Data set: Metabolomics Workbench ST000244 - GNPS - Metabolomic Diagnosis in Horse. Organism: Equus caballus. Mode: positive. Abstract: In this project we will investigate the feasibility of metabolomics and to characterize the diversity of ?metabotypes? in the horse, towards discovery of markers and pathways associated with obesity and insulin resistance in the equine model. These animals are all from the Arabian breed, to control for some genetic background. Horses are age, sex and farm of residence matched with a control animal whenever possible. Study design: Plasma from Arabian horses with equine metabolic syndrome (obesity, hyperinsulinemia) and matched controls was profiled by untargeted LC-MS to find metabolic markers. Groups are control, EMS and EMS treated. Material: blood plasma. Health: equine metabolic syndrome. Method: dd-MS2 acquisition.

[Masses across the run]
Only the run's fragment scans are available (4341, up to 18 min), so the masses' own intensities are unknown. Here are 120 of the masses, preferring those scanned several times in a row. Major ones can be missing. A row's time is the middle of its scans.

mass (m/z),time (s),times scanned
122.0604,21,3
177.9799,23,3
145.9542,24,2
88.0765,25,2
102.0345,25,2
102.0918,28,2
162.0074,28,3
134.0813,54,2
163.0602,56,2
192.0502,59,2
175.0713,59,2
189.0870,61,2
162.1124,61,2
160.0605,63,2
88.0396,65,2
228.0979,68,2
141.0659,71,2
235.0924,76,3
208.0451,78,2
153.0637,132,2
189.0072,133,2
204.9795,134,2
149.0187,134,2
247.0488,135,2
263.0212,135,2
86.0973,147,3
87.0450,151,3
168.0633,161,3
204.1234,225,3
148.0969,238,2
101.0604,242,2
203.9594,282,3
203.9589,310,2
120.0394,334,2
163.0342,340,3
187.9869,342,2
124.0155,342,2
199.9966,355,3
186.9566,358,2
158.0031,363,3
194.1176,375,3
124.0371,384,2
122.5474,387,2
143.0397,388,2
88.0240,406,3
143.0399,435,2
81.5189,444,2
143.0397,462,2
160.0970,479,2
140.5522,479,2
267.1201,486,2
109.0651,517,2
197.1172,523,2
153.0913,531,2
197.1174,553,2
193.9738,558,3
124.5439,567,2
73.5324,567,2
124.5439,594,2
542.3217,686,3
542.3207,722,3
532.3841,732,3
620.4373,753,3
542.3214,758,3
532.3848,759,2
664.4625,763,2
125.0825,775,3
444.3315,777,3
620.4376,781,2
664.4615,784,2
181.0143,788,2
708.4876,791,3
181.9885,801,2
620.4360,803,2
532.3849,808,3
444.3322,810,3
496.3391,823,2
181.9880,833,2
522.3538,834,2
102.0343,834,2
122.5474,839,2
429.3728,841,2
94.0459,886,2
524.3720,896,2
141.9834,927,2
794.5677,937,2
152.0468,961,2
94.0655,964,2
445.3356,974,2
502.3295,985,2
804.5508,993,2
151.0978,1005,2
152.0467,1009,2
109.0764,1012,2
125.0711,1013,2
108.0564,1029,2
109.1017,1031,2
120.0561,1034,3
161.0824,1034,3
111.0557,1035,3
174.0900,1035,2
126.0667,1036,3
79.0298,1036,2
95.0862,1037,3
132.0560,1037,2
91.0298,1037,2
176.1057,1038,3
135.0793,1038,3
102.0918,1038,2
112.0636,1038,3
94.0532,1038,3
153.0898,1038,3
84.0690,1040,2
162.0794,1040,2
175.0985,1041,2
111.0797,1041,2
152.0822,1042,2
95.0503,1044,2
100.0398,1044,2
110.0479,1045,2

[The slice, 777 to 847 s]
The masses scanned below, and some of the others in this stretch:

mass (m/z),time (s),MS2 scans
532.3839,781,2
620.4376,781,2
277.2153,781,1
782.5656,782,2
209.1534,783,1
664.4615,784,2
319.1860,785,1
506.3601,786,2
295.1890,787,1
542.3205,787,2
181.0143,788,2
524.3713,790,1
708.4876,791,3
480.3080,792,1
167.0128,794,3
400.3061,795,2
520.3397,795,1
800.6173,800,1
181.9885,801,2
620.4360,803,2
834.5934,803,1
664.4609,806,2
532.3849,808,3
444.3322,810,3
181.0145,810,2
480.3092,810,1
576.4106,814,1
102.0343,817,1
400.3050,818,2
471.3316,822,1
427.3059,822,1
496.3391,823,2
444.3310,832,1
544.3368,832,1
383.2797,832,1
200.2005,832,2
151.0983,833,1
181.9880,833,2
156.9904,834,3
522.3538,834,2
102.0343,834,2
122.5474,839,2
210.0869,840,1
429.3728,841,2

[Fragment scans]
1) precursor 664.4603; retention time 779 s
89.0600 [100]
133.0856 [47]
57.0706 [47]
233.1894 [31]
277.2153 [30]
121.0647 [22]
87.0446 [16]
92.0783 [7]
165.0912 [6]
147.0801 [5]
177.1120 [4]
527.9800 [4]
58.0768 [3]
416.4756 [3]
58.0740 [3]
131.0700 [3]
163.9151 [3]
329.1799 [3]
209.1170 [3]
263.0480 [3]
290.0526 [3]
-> Likely formula C34H62O11 ([M+NH4]+, ion C34H66NO11+). (p = 0.97).
Peak formulas, by exact mass:
177.1120 C8H17O4+
165.0912 C10H13O2+
147.0801 C10H11O+
133.0856 C6H13O3+
121.0647 C8H9O+
89.0600 C4H9O2+
87.0446 C4H7O2+
57.0706 C4H9+
Candidates for C34H62O11 [M+NH4]+, with the chance of each:
Oxtoxynol-10, CC(C)(C)CC(C)(C)c1ccc(OCCOCCOCCOCCOCCOCCOCCOCCOCCOCCO)cc1: 0.48
CCCCCCCCc1ccc(OCCOCCOCCOCCOCCOCCOCCOCCOCCOCCO)cc1: 0.10
something else: 0.42

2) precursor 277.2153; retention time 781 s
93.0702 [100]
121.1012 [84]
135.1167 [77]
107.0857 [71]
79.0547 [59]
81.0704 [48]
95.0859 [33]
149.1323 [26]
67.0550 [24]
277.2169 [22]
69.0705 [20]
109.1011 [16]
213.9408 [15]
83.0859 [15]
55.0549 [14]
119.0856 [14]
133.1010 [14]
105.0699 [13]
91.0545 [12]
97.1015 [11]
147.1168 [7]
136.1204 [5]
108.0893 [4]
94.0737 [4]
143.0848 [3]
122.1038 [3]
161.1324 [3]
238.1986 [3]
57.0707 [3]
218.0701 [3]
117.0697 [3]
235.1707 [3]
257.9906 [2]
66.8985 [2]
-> Ion formula C18H29O2+; adduct and structure open. (p = 1.00). Likely class: Fatty Acyls.
Peak formulas, by exact mass:
277.2169 C18H29O2+ (precursor)
149.1323 C11H17+
147.1168 C11H15+
135.1167 C10H15+
133.1010 C10H13+
121.1012 C9H13+
119.0856 C9H11+
109.1011 C8H13+
107.0857 C8H11+
105.0699 C8H9+
97.1015 C7H13+
95.0859 C7H11+
93.0702 C7H9+
91.0545 C7H7+
83.0859 C6H11+
81.0704 C6H9+
79.0547 C6H7+
69.0705 C5H9+
67.0550 C5H7+
55.0549 C4H7+

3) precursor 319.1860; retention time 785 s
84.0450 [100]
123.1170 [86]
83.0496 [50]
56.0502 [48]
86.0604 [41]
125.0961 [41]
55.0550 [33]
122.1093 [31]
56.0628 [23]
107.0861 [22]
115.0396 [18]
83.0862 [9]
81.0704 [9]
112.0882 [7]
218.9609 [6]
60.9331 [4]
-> Formula candidates: C14H27N2O6+, score 0.64. If right, neutral C14H26N2O6, [M+H]+. Assuming C14H27N2O6+: assigned product ions: 125.0961 C8H13O+, 123.1170 C9H15+, 115.0396 C5H7O3+, 107.0861 C8H11+, 86.0604 C4H8NO+, 84.0450 C4H6NO+, 83.0862 C6H11+, 83.0496 C5H7O+, 81.0704 C6H9+, 56.0502 C3H6N+, 55.0550 C4H7+.

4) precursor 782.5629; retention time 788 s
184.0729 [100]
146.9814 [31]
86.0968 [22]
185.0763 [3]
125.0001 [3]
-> Ion formula C42H82NNaO8P+; adduct and structure open. (p = 0.95). Likely class: Glycerophospholipids.
Peak formulas, by exact mass:
146.9814 C2H5NaO4P+
86.0968 C5H12N+

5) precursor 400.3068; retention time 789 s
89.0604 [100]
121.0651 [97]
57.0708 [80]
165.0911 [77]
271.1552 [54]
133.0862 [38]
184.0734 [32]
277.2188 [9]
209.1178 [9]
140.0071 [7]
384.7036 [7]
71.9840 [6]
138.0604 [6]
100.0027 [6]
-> Neutral formula C22H38O5 ([M+NH4]+); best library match misoprostol, SMILES CCCCC(C)(O)CC=CC1C(O)CC(=O)C1CCCCCCC(=O)OC. Could also be Unoprostone (CCCCCCCC(=O)CCC1C(O)CC(O)C1CC=CCCCC(=O)O). Compound class: Lipids and lipid-like molecules / Fatty Acyls.
Peak formulas, by exact mass:
271.1552 C14H23O5+
165.0911 C10H13O2+
121.0651 C8H9O+
57.0708 C4H9+

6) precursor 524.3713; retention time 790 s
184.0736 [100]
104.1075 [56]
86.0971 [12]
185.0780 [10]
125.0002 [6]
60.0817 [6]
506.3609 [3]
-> [M+H]+ of LPC 18:0, C26H54NO7P (rule-based lipid annotation). Branching and the place of the chain on the backbone are not determined.
Peak formulas, by exact mass:
184.0736 C5H15NO4P+
125.0002 C2H6O4P+
104.1075 C5H14NO+
86.0971 C5H12N+
60.0817 C3H10N+

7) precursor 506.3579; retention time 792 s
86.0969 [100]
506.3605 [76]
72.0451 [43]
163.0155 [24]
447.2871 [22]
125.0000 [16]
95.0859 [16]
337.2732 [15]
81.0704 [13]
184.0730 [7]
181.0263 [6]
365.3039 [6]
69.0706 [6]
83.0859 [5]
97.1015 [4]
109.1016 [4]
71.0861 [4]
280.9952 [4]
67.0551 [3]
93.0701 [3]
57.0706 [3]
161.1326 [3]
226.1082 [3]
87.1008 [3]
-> Ion formula C26H53NO6P+; adduct and structure open. (p = 1.00). Likely class: Glycerophospholipids.
Peak formulas, by exact mass:
506.3605 C26H53NO6P+ (precursor)
447.2871 C23H44O6P+
337.2732 C21H37O3+
184.0730 C5H15NO4P+
181.0263 C5H10O5P+
163.0155 C5H8O4P+
125.0000 C2H6O4P+
109.1016 C8H13+
97.1015 C7H13+
95.0859 C7H11+
86.0969 C5H12N+
83.0859 C6H11+
81.0704 C6H9+
72.0451 C3H6NO+
69.0706 C5H9+

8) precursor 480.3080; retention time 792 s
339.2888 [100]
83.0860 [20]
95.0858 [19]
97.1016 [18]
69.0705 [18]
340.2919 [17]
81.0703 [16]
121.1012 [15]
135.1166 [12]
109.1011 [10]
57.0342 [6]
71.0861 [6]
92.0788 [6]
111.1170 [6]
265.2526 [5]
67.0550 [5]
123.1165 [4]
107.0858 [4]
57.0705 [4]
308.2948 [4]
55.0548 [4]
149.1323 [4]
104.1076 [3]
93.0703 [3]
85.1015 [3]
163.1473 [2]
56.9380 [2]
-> lysophosphatidylethanolamine; LPE 18:1; C23H46NO7P; [M+H]+.
Peak formulas, by exact mass:
339.2888 C21H39O3+
308.2948 C20H38NO+
265.2526 C18H33O+
135.1166 C10H15+
123.1165 C9H15+
121.1012 C9H13+
111.1170 C8H15+
109.1011 C8H13+
107.0858 C8H11+
97.1016 C7H13+
95.0858 C7H11+
83.0860 C6H11+
81.0703 C6H9+
71.0861 C5H11+
69.0705 C5H9+
67.0550 C5H7+
57.0705 C4H9+
57.0342 C3H5O+

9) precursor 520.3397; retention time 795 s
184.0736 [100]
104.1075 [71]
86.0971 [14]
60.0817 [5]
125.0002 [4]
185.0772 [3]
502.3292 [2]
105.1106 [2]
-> [M+H]+ of LPC 18:2, C26H50NO7P (rule-based lipid annotation).
Peak formulas, by exact mass:
184.0736 C5H15NO4P+
125.0002 C2H6O4P+
104.1075 C5H14NO+
86.0971 C5H12N+
60.0817 C3H10N+

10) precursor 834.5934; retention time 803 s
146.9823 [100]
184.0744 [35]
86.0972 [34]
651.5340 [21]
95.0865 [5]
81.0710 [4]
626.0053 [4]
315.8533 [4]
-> Ion formula probably C46H86NNaO8P+. (p = 0.63). Likely class: Glycerophospholipids.
Peak formulas, by exact mass:
146.9823 C2H5NaO4P+
95.0865 C7H11+
86.0972 C5H12N+
81.0710 C6H9+

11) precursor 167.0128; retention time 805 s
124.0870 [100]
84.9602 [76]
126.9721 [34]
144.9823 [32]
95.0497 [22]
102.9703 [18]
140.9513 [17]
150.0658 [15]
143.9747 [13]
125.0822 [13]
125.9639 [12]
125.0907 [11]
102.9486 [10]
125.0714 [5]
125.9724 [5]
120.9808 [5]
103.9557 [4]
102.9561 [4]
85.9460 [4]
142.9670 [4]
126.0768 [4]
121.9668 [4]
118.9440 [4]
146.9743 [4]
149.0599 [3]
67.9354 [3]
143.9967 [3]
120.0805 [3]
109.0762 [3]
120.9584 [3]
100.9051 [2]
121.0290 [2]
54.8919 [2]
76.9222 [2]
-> Likely inorganic or metal-containing ion. (p = 0.80)

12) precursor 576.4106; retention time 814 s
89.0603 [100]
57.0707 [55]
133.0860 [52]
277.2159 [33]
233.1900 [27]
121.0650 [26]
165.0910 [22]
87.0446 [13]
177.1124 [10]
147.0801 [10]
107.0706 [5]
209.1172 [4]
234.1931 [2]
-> [M+NH4]+ of C30H54O9; best candidate, uncertain: Anapoe-X-114, CC(C)(C)CC(C)(C)c1ccc(OCCOCCOCCOCCOCCOCCOCCOCCO)cc1. (p = 0.52).
Peak formulas, by exact mass:
277.2159 C18H29O2+
233.1900 C16H25O+
177.1124 C8H17O4+
165.0910 C10H13O2+
147.0801 C10H11O+
133.0860 C6H13O3+
121.0650 C8H9O+
107.0706 C4H11O3+
89.0603 C4H9O2+
87.0446 C4H7O2+
57.0707 C4H9+
Candidates for C30H54O9 [M+NH4]+, with the chance of each:
Anapoe-X-114, CC(C)(C)CC(C)(C)c1ccc(OCCOCCOCCOCCOCCOCCOCCOCCO)cc1: 0.52
CCCCCCCCc1ccc(OCCOCCOCCOCCOCCOCCOCCOCCO)cc1: 0.11
something else: 0.37

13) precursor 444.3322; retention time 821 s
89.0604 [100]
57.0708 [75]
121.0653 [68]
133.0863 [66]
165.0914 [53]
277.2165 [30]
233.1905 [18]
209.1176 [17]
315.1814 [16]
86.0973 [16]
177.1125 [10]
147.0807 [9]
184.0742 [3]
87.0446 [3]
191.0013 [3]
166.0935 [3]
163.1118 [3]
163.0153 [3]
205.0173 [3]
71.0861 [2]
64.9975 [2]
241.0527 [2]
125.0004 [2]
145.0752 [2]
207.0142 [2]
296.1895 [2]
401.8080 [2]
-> [M+NH4]+ of C24H42O6, probably CC(C)(C)CC(C)(C)c1ccc(OCCOCCOCCOCCOCCO)cc1. (p = 0.75). Likely class: Benzene and substituted derivatives.
Peak formulas, by exact mass:
315.1814 C16H27O6+ (piece *c1ccc(OCCOCCOCCOCCOCCO)cc1)
233.1905 C16H25O+ (piece *CCOc1ccc(C(C)(C)CC(C)(C)C)cc1)
209.1176 C12H17O3+
165.0914 C10H13O2+
147.0807 C10H11O+
121.0653 C8H9O+
57.0708 C4H9+ (piece *C(C)(C)C)
Candidates for C24H42O6 [M+NH4]+, with the chance of each:
CC(C)(C)CC(C)(C)c1ccc(OCCOCCOCCOCCOCCO)cc1: 0.75
something else: 0.25

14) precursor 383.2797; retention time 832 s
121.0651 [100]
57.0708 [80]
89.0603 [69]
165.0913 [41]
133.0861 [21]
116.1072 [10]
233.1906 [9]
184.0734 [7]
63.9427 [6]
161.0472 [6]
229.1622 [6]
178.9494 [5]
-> [M+H]+ of C22H38O5, probably Triton X-45(n=4), CC(C)(C)CC(C)(C)c1ccc(OCCOCCOCCOCCO)cc1. (p = 0.73). Likely class: Benzene and substituted derivatives.
Peak formulas, by exact mass:
233.1906 C16H25O+ (piece *CCOc1ccc(C(C)(C)CC(C)(C)C)cc1)
165.0913 C10H13O2+
121.0651 C8H9O+
57.0708 C4H9+ (piece *C(C)(C)C)
Candidates for C22H38O5 [M+H]+, with the chance of each:
Triton X-45(n=4), CC(C)(C)CC(C)(C)c1ccc(OCCOCCOCCOCCO)cc1: 0.73
something else: 0.27

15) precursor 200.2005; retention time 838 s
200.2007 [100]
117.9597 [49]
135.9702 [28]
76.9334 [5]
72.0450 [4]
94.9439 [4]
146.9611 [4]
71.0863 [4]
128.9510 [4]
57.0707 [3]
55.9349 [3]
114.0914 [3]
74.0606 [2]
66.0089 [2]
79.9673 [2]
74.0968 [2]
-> Ion formula C12H26NO+; adduct and structure open.

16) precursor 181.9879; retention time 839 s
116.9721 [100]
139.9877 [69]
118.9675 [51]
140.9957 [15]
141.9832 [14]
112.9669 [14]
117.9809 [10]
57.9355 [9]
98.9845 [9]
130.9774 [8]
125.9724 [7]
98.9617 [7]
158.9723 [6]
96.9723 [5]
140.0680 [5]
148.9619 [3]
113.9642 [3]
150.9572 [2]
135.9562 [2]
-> Likely inorganic or metal-containing ion. (p = 0.80)

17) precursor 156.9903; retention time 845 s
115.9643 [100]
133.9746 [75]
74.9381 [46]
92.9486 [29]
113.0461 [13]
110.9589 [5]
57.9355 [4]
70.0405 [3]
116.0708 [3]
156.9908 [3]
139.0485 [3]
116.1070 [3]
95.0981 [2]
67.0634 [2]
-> Likely inorganic or metal-containing ion. (p = 0.80)

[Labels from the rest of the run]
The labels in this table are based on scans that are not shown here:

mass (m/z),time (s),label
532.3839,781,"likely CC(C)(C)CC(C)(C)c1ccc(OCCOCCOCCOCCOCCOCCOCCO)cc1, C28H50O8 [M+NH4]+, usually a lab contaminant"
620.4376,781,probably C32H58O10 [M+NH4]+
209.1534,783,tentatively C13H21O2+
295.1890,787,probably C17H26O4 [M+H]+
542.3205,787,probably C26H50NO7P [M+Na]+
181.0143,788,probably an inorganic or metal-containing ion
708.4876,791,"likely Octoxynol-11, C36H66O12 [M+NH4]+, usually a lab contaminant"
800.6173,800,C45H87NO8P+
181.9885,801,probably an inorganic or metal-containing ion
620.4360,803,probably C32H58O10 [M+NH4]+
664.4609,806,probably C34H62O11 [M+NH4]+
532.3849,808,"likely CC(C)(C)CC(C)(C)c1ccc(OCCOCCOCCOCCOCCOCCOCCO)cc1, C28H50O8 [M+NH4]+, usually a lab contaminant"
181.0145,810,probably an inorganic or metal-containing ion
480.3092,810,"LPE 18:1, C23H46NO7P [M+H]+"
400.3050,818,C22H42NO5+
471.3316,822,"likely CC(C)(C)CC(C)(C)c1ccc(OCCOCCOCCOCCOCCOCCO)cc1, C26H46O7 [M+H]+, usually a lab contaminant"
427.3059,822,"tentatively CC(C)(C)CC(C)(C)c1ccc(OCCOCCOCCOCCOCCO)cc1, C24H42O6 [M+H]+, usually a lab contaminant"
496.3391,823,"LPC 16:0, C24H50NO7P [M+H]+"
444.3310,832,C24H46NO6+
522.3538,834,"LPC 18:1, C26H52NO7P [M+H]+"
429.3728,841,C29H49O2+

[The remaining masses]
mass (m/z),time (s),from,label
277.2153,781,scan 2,C18H29O2+
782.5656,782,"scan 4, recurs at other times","C42H82NNaO8P+ (perhaps background, or a peak's tail)"
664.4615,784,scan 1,probably C34H62O11 [M+NH4]+
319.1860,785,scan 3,no label
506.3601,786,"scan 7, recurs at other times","C26H53NO6P+ (perhaps background, or a peak's tail)"
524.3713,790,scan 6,"LPC 18:0, C26H54NO7P [M+H]+"
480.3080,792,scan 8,"LPE 18:1, C23H46NO7P [M+H]+"
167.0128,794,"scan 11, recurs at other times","probably an inorganic or metal-containing ion (perhaps background, or a peak's tail)"
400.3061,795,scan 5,"putatively misoprostol or an isomer, C22H38O5 [M+NH4]+"
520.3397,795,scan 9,"LPC 18:2, C26H50NO7P [M+H]+"
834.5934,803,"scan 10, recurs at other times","tentatively C46H86NNaO8P+ (perhaps background, or a peak's tail)"
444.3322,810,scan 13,"likely CC(C)(C)CC(C)(C)c1ccc(OCCOCCOCCOCCOCCO)cc1, C24H42O6 [M+NH4]+, usually a lab contaminant"
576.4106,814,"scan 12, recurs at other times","tentatively Anapoe-X-114, C30H54O9 [M+NH4]+, usually a lab contaminant (perhaps background, or a peak's tail)"
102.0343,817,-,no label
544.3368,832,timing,probably [M+Na]+ of the molecule that gives 522.3538 (LPC 18:1)
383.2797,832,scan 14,"likely Triton X-45(n=4), C22H38O5 [M+H]+, usually a lab contaminant"
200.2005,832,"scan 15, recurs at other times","probably C12H26NO+ (perhaps background, or a peak's tail)"
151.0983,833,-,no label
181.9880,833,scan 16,probably an inorganic or metal-containing ion
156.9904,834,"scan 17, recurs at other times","probably an inorganic or metal-containing ion (perhaps background, or a peak's tail)"
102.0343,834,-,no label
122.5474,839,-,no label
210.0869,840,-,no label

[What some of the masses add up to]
- At 834 s, 2 masses probably come from one molecule, LPC 18:1 (C26H52NO7P): 522.3538 [M+H]+ and 544.3368 [M+Na]+.